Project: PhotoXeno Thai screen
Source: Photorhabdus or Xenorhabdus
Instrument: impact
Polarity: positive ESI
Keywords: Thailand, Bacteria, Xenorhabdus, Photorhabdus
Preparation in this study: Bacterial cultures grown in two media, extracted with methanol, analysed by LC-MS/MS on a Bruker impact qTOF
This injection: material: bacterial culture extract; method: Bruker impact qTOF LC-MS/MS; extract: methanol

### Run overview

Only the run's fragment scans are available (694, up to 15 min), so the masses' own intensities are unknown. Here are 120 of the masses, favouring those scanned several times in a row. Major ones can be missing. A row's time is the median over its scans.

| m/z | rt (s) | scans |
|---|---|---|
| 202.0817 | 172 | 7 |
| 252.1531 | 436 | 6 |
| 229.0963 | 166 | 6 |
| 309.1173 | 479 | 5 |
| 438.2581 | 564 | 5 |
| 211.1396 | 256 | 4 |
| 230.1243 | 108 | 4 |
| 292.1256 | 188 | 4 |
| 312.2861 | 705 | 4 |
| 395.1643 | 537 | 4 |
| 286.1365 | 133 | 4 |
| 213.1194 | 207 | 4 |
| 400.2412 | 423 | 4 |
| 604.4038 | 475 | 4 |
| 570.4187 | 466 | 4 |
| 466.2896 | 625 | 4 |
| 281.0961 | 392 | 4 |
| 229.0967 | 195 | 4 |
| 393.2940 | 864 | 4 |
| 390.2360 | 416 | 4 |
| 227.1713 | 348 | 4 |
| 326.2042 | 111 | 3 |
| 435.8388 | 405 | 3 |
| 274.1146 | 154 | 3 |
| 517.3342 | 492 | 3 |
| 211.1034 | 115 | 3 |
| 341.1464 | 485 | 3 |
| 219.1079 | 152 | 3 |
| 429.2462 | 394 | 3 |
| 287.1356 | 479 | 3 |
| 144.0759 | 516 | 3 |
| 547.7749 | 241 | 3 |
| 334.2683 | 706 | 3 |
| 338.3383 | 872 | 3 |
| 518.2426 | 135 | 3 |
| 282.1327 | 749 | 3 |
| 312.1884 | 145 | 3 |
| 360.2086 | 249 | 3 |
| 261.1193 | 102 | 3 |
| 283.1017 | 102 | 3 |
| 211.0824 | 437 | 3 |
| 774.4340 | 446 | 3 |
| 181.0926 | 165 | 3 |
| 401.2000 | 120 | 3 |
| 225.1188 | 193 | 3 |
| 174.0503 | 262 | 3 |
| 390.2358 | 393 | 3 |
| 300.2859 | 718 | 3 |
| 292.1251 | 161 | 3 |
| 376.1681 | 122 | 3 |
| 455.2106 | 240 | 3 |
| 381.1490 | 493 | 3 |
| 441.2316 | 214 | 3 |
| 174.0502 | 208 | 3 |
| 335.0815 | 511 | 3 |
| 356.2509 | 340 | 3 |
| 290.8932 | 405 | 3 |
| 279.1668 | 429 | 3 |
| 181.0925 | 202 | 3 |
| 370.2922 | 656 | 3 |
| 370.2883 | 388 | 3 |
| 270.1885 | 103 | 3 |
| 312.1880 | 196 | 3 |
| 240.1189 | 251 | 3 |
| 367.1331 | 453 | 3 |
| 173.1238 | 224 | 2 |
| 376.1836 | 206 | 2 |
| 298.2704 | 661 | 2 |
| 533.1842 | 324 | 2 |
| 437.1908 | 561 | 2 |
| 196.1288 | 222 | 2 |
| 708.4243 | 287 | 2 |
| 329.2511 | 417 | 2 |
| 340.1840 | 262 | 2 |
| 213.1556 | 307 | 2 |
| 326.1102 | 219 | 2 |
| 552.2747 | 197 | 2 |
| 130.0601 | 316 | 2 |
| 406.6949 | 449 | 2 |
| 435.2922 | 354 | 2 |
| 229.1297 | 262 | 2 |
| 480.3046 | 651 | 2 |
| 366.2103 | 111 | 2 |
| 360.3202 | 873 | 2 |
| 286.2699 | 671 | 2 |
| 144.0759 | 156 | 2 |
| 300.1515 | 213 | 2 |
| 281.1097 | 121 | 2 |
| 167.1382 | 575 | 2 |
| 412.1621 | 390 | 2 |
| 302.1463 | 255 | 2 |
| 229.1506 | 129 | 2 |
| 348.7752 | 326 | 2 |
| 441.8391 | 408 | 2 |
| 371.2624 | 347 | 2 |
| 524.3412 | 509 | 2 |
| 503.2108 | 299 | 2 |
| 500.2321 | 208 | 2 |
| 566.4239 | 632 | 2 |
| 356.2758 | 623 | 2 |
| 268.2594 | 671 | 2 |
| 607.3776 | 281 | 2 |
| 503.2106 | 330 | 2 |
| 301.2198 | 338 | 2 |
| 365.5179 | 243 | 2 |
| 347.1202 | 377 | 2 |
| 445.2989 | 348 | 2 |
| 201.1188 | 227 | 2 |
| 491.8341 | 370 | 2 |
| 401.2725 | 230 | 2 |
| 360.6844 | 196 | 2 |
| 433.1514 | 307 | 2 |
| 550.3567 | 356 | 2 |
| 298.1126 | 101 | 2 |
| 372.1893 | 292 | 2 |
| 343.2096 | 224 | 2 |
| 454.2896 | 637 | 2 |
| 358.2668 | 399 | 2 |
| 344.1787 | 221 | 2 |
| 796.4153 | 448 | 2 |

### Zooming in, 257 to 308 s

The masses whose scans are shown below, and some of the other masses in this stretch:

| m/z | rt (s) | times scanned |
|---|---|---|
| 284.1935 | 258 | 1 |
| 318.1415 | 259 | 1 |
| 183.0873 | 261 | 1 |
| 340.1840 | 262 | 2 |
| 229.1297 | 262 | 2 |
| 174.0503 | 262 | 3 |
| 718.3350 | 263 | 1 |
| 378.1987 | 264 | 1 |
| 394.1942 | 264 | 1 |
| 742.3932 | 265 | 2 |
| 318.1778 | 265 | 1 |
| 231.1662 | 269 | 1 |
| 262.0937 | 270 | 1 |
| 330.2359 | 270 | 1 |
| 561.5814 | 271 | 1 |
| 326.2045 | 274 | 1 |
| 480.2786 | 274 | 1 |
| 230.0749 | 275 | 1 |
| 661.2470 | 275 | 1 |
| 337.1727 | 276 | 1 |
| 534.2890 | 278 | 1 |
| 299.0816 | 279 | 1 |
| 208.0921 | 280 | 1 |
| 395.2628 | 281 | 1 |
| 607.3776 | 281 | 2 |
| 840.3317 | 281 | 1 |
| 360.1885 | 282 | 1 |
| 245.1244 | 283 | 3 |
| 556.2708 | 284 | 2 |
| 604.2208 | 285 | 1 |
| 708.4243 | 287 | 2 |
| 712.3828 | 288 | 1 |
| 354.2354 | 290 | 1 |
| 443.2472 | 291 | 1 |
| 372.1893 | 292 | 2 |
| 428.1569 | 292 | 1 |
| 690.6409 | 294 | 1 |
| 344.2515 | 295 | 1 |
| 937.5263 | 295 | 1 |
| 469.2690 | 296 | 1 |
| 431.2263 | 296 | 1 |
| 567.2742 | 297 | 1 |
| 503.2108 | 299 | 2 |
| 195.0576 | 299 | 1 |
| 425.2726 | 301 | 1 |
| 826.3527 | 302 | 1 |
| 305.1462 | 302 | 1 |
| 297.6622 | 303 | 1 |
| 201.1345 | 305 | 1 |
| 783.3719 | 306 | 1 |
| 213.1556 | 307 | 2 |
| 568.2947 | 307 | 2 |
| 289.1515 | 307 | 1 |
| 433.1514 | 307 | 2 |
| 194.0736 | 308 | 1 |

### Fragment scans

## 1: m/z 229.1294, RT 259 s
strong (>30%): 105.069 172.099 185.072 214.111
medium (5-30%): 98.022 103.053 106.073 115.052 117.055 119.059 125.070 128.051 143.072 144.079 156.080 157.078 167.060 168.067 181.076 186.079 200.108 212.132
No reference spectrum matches. No confident formula.

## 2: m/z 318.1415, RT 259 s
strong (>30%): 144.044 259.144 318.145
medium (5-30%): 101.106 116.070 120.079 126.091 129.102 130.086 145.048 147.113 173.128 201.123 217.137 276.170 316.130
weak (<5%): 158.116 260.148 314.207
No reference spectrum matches. Candidate ion formulas, none certain: C16H20N3O4+ 0.28. Fragments with one fitting formula: 116.070 C5H10NO2+, 101.106 C5H13N2+.

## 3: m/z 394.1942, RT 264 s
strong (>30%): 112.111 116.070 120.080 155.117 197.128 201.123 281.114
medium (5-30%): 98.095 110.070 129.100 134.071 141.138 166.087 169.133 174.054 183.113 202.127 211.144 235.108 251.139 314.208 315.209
Tentative composition C19H28N3O6+.
Assigned peaks: 201.123 C9H17N2O3+ | 197.128 C10H17N2O2+ | 183.113 C9H15N2O2+ | 174.054 C10H8NO2+ | 169.133 C9H17N2O+ | 166.087 C9H12NO2+ | 155.117 C8H15N2O+ | 141.138 C8H17N2+ | 134.071 C7H8N3+ | 129.100 C6H13N2O+ | 116.070 C5H10NO2+ | 112.111 C7H14N+ | 110.070 C5H8N3+ | 98.095 C6H12N+

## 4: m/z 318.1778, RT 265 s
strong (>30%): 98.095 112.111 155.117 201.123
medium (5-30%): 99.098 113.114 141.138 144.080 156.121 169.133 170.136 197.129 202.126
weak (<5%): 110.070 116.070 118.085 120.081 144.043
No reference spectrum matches. Candidate ion formulas, none certain: C17H24N3O3+ 0.12. Fragments with one fitting formula: 141.138 C8H17N2+, 112.111 C7H14N+, 98.095 C6H12N+.

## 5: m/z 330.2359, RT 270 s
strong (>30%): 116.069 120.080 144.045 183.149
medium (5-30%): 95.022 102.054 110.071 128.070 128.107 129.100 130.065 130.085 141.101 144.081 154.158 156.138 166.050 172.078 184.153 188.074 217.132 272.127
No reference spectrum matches. Candidate ion formulas, none certain: C16H32N3O4+ 0.29. Fragments with one fitting formula: 154.158 C10H20N+, 116.069 C5H10NO2+, 102.054 C4H8NO2+.

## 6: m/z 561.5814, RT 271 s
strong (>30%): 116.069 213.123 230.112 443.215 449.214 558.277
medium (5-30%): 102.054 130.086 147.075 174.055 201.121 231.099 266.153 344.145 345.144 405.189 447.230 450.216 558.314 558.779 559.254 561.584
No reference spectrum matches. No confident formula. Fragments with one fitting formula: 116.069 C5H10NO2+, 102.054 C4H8NO2+.

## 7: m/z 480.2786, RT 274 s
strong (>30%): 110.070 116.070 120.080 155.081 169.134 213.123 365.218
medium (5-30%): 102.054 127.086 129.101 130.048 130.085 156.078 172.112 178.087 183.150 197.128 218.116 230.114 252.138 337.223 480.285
Tentatively CCC(C)C(NC(=O)C1CCCN1C(=O)CNC(=O)C1CCCN1)C(=O)N1CCCC1C(=O)O or a related isomer (C23H37N5O6, [M+H]+). Class: Polypeptides. This scan alone may not settle the call.
Assigned peaks: 365.218 C18H29N4O4+ | 252.138 C17H18NO+ | 218.116 C13H16NO2+ | 213.123 C10H17N2O3+ | 197.128 C10H17N2O2+ | 183.150 C10H19N2O+ | 178.087 C10H12NO2+ | 172.112 C12H14N+ | 169.134 C9H17N2O+ | 155.081 C7H11N2O2+ | 130.085 C6H12NO2+ | 130.048 C5H8NO3+ | 129.101 C6H13N2O+ | 127.086 C6H11N2O+ | 116.070 C5H10NO2+ | 110.070 C5H8N3+ | 102.054 C4H8NO2+
Structure candidates for C23H37N5O6 [M+H]+, most likely first: CCC(C)C(NC(=O)C1CCCN1C(=O)CNC(=O)C1CCCN1)C(=O)N1CCCC1C(=O)O, p=31% | CC(C)CC(NC(=O)C1CCCN1C(=O)CNC(=O)C1CCCN1)C(=O)N1CCCC1C(=O)O (in silico), p=4% | none of these, p=65%

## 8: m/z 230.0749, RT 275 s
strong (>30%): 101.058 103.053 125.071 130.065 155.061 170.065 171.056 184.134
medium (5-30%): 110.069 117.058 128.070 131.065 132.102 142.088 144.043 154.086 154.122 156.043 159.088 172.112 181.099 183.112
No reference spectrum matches. No confident formula.

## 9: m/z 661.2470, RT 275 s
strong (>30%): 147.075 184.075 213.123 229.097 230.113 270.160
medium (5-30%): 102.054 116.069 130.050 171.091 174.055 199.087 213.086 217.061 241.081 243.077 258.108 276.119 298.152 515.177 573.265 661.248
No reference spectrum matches. No confident formula. Fragments with one fitting formula: 116.069 C5H10NO2+, 102.054 C4H8NO2+.

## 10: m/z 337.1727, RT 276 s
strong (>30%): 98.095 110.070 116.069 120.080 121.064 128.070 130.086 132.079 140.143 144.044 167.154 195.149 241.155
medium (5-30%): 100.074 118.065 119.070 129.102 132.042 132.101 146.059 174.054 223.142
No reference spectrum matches. Candidate ion formulas, none certain: C17H25N2O5+ 0.13. Fragments with one fitting formula: 140.143 C9H18N+, 116.069 C5H10NO2+, 98.095 C6H12N+.

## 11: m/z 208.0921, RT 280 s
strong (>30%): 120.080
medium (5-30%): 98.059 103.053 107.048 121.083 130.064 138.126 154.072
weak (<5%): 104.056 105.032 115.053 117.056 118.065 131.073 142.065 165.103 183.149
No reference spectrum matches. Candidate ion formulas, none certain: C9H13F3NO+ 0.10.

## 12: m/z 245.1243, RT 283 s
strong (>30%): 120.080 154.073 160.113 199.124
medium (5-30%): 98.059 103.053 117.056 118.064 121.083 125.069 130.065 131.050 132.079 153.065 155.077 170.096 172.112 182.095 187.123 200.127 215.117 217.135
Likely formula C14H16N2O2 ([M+H]+, ion C14H17N2O2+). This scan alone may not settle the call.
Assigned peaks: 217.135 C13H17N2O+ (loss of CO) | 215.117 C13H15N2O+ (loss of CH2O) | 199.124 C13H15N2+ (loss of CH2O2) | 187.123 C12H15N2+ (loss of C2H2O2) | 182.095 C13H12N+ (loss of CH5NO2) | 172.112 C12H14N+ (loss of C2H3NO2) | 170.096 C12H12N+ (loss of C2H5NO2) | 160.113 C11H14N+ (loss of C3H3NO2) | 153.065 C7H9N2O2+ (loss of C7H8) | 132.079 C9H10N+ | 131.050 C9H7O+ | 130.065 C9H8N+ | 125.069 C6H9N2O+ | 118.064 C8H8N+ | 103.053 C8H7+ | 98.059 C5H8NO+
Structure candidates for C14H16N2O2 [M+H]+, most likely first: cyclo(L-Phe-D-Pro), O=C1NC(Cc2ccccc2)C(=O)N2CCCC12, p=18% | none of these, p=82%

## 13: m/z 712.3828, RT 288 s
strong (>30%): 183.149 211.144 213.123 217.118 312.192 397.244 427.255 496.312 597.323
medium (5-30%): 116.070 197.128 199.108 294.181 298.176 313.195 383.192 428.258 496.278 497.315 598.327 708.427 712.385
Likely formula C32H53N7O11 ([M+H]+, ion C32H54N7O11+).
Assigned peaks: 712.385 C32H54N7O11+ (precursor) | 213.123 C10H17N2O3+ | 211.144 C11H19N2O2+ | 199.108 C9H15N2O3+ | 197.128 C10H17N2O2+ | 183.149 C10H19N2O+ | 116.070 C5H10NO2+

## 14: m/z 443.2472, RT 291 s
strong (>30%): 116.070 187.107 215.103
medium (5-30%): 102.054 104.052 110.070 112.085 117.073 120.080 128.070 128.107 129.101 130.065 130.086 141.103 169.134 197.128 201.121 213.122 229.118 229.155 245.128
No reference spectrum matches. No confident formula. Fragments with one fitting formula: 169.134 C9H17N2O+, 141.103 C7H13N2O+, 116.070 C5H10NO2+, 102.054 C4H8NO2+.

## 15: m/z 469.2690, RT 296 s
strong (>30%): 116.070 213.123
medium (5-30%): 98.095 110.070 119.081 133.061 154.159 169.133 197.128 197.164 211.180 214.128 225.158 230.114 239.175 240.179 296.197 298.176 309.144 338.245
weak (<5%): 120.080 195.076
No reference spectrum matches. No confident formula. Fragments with one fitting formula: 154.159 C10H20N+, 116.070 C5H10NO2+, 98.095 C6H12N+.

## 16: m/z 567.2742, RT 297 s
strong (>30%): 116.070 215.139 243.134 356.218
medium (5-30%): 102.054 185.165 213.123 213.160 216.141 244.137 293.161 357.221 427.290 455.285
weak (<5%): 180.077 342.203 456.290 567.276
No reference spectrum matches. No confident formula. Fragments with one fitting formula: 116.070 C5H10NO2+, 102.054 C4H8NO2+.

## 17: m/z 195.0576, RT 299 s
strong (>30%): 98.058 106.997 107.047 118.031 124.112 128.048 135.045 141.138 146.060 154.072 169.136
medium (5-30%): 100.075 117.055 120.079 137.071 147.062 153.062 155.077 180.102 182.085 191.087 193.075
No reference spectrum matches. No confident formula.

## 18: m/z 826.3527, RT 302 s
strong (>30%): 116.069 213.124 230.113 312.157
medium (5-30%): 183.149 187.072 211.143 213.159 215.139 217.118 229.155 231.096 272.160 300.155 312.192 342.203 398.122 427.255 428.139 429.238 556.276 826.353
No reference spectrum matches. No confident formula. Fragments with one fitting formula: 116.069 C5H10NO2+.

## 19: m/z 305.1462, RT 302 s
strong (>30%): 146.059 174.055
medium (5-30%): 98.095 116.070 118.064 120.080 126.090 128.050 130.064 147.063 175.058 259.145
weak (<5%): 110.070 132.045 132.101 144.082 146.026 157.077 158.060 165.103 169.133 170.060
Likely formula C16H20N2O4 ([M+H]+, ion C16H21N2O4+).
Assigned peaks: 259.145 C15H19N2O2+ (loss of CH2O2) | 174.055 C10H8NO2+ | 169.133 C9H17N2O+ | 146.059 C9H8NO+ | 144.082 C10H10N+ | 132.045 C8H6NO+ | 130.064 C9H8N+ | 128.050 C9H6N+ | 126.090 C7H12NO+ | 118.064 C8H8N+ | 116.070 C5H10NO2+ | 98.095 C6H12N+

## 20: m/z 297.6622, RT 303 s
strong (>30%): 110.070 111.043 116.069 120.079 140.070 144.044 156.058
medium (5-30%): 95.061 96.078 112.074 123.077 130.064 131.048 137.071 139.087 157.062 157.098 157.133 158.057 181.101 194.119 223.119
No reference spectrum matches. No confident formula. Fragments with one fitting formula: 95.061 C5H7N2+.

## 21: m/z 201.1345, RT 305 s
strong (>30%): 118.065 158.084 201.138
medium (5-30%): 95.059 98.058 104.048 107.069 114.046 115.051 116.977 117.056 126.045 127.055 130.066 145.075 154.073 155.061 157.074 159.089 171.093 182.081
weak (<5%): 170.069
Tentative composition C13H17N2+.
Assigned peaks: 201.138 C13H17N2+ (precursor) | 157.074 C10H9N2+ (loss of C3H8) | 145.075 C9H9N2+ (loss of C4H8) | 130.066 C9H8N+ (loss of C4H9N) | 127.055 C10H7+ (loss of C3H10N2) | 118.065 C8H8N+ (loss of C5H9N) | 104.048 C7H6N+ (loss of C6H11N) | 95.059 C5H7N2+

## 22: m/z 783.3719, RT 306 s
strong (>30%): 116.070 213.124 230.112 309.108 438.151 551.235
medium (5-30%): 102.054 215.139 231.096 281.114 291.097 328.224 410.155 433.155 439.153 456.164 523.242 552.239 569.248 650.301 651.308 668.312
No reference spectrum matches. No confident formula. Fragments with one fitting formula: 116.070 C5H10NO2+, 102.054 C4H8NO2+.

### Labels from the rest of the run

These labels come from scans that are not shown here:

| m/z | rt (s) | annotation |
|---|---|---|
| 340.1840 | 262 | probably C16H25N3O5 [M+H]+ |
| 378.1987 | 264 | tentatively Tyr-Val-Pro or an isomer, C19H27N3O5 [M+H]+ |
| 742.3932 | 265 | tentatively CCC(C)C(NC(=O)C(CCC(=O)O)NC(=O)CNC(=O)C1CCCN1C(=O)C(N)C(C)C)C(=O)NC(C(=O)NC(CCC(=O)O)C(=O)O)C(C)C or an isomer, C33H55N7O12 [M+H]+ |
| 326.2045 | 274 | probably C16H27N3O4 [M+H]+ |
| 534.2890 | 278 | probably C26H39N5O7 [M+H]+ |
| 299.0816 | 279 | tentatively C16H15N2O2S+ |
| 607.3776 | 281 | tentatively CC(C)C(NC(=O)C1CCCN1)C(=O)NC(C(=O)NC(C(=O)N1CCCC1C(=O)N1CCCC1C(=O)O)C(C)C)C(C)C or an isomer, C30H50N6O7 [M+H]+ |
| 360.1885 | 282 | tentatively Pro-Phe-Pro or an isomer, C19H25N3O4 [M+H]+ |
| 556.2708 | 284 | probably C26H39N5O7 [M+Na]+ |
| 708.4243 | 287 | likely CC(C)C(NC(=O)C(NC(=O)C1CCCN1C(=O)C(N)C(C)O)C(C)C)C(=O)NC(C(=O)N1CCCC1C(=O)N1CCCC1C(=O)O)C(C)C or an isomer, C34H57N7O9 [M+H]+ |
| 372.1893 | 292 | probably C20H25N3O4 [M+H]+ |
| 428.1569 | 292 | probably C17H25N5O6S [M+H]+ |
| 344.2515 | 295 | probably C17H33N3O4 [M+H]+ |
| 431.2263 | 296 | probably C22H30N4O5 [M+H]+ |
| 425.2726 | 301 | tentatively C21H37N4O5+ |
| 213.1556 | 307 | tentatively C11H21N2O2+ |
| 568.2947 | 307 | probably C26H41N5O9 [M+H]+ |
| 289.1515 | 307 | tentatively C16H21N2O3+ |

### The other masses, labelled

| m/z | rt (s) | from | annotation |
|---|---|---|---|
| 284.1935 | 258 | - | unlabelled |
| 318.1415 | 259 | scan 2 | unlabelled |
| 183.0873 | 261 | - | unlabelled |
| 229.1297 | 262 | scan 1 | unlabelled |
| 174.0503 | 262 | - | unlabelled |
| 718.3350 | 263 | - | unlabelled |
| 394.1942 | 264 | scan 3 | tentatively C19H28N3O6+ |
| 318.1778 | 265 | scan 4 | unlabelled |
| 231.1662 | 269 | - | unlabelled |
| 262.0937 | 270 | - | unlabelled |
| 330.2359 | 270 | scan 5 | unlabelled |
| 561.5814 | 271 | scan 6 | unlabelled |
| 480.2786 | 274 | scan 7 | tentatively CCC(C)C(NC(=O)C1CCCN1C(=O)CNC(=O)C1CCCN1)C(=O)N1CCCC1C(=O)O or an isomer, C23H37N5O6 [M+H]+ |
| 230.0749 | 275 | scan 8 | unlabelled |
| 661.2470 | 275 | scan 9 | unlabelled |
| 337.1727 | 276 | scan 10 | unlabelled |
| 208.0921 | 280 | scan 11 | unlabelled |
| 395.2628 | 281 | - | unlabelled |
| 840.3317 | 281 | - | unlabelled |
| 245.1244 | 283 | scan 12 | probably C14H16N2O2 [M+H]+ |
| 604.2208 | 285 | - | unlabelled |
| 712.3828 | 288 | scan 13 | probably C32H53N7O11 [M+H]+ |
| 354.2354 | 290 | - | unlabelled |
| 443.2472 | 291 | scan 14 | unlabelled |
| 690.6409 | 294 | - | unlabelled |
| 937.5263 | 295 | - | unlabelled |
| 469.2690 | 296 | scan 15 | unlabelled |
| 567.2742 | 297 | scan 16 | unlabelled |
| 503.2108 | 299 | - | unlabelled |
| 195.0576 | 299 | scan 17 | unlabelled |
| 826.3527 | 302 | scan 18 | unlabelled |
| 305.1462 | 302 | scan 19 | probably C16H20N2O4 [M+H]+ |
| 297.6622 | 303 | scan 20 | unlabelled |
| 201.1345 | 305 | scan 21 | tentatively C13H17N2+ |
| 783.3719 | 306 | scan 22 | unlabelled |
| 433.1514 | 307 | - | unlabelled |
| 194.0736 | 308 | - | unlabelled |